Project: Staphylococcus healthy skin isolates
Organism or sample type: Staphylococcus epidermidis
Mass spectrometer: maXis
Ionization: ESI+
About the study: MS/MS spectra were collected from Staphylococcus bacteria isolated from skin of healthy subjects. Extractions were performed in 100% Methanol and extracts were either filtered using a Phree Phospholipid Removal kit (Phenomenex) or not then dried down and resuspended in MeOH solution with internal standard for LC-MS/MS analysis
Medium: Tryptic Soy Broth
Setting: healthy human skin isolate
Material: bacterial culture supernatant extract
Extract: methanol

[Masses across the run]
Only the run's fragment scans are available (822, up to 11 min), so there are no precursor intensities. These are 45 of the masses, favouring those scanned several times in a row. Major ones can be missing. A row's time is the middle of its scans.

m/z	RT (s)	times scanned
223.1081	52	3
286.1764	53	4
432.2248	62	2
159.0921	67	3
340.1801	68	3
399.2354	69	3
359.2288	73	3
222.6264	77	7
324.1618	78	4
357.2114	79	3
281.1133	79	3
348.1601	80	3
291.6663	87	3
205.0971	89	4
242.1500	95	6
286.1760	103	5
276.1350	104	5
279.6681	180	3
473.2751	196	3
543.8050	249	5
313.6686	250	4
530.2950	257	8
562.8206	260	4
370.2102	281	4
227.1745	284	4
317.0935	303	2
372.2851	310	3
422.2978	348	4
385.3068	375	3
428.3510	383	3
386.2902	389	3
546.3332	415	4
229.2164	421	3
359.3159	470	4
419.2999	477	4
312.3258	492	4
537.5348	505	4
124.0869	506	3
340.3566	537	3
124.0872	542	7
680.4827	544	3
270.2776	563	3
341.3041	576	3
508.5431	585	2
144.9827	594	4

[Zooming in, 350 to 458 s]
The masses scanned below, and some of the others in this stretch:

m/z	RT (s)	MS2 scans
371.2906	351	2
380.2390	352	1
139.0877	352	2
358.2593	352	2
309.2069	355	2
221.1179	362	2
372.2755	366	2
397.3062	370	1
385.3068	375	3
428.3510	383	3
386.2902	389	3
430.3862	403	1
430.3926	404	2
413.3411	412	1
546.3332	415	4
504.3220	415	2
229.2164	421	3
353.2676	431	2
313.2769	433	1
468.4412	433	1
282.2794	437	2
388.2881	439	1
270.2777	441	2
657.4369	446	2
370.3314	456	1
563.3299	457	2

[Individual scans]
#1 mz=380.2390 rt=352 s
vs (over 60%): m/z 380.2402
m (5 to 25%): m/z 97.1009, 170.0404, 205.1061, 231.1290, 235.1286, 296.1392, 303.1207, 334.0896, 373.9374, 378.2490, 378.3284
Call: Composition C19H35NNaO5+; not identified further. Another ion of the same compound would help confirm this.

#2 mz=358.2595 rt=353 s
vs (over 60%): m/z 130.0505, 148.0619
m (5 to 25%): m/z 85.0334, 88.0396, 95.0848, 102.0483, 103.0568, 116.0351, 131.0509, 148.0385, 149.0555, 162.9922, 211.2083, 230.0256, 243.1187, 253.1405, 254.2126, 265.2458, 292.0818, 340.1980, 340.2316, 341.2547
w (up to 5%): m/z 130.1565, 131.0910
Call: [M+H]+ of C19H35NO5; a weak lead is 2-(tetradecanoylamino)pentanedioic acid, CCCCCCCCCCCCCC(=O)NC(CCC(=O)O)C(=O)O or something close to it. Likely class: Carboxylic acids and derivatives.
Annotated peaks:
- 88.0396 C3H6NO2+
- 95.0848 C7H11+
- 116.0351 C4H6NO3+
- 130.0505 C5H8NO3+
- 148.0385 C8H6NO2+
- 148.0619 C5H10NO4+
- 254.2126 C15H28NO2+

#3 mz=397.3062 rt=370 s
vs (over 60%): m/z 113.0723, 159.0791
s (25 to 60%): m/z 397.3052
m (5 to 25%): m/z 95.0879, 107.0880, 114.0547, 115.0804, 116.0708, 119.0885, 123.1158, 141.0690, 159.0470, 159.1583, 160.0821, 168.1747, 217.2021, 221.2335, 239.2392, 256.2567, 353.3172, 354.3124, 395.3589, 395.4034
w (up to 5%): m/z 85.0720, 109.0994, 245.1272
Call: Composition C22H41N2O4+; not identified further. A better scan would help confirm this.
Annotated peaks:
- 113.0723 C5H9N2O+
- 114.0547 C5H8NO2+
- 116.0708 C5H10NO2+
- 123.1158 C9H15+
- 141.0690 C11H9+
- 159.0791 C11H11O+
- 168.1747 C11H22N+
- 239.2392 C16H31O+
- 353.3172 C21H41N2O2+ loss of CO2
- 397.3052 C22H41N2O4+ (precursor)

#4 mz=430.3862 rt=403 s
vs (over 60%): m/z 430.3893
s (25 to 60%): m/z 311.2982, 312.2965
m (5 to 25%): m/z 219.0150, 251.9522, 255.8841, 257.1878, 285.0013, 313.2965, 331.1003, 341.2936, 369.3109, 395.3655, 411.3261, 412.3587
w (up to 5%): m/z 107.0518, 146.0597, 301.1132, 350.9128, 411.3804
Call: Best ion formula, uncertain: C25H52NO4+. A better scan would help confirm this.

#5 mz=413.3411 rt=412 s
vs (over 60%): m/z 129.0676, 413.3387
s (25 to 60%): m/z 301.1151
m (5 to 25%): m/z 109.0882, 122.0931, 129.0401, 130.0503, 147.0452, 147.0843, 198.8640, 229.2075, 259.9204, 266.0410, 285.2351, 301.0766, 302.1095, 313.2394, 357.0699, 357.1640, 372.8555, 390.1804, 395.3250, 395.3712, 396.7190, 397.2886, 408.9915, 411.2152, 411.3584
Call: Best ion formula, uncertain: C23H45N2O4+. A better scan would help confirm this.

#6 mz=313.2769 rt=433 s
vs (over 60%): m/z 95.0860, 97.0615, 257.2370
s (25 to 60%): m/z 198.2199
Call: Composition C19H37O3+; not identified further. May be an in-source fragment.

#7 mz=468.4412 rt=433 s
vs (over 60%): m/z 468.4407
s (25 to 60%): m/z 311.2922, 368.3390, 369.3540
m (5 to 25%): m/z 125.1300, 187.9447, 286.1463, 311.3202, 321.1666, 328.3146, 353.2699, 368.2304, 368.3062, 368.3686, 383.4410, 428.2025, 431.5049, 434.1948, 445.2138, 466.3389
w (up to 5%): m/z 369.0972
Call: Best ion formula, uncertain: C29H58NO3+. A better scan would help confirm this.

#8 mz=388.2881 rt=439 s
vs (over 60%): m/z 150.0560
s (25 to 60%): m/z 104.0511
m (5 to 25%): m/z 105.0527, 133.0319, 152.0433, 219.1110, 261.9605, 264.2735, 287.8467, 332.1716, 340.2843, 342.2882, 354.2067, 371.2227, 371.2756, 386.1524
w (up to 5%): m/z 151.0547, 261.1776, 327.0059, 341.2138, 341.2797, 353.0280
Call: Best ion formula, uncertain: C21H42NO3S+. A better scan would help confirm this.

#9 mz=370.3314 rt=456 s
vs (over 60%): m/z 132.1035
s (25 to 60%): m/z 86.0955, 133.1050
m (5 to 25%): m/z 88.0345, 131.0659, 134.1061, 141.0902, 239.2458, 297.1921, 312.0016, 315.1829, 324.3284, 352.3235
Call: Best ion formula, uncertain: C22H44NO3+. A better scan would help confirm this.
Annotated peaks:
- 86.0955 C5H12N+
- 132.1035 C6H14NO2+
- 141.0902 C8H13O2+
- 324.3284 C21H42NO+ loss of CH2O2
- 352.3235 C22H42NO2+ loss of H2O

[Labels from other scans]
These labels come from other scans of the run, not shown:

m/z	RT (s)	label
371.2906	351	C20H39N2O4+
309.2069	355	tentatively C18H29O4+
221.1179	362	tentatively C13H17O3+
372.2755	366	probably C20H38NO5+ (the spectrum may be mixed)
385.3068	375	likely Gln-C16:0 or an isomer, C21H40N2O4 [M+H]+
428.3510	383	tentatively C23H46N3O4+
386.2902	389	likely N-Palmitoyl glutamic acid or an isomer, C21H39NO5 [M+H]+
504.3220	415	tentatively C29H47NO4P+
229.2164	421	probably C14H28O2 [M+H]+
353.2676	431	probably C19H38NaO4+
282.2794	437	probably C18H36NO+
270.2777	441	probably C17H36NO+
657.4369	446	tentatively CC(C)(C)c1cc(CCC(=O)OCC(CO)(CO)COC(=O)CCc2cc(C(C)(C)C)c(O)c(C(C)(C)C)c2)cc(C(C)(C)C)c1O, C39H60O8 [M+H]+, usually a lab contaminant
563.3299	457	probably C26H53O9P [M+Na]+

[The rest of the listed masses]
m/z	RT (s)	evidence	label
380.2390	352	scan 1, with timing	probably [M+Na]+ of the molecule that gives 358.2593 (tentatively 2-(tetradecanoylamino)pentanedioic acid or an isomer)
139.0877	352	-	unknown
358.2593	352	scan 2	tentatively 2-(tetradecanoylamino)pentanedioic acid or an isomer, C19H35NO5 [M+H]+
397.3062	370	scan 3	probably C22H41N2O4+
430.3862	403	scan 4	tentatively C25H52NO4+
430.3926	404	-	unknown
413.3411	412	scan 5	tentatively C23H45N2O4+
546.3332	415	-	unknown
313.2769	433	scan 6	probably C19H37O3+
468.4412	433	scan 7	tentatively C29H58NO3+
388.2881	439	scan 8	tentatively C21H42NO3S+
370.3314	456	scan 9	tentatively C22H44NO3+

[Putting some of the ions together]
- At 352 s, 2 masses probably come from one molecule, tentatively 2-(tetradecanoylamino)pentanedioic acid or an isomer (C19H35NO5): 358.2593 [M+H]+ and 380.2390 [M+Na]+.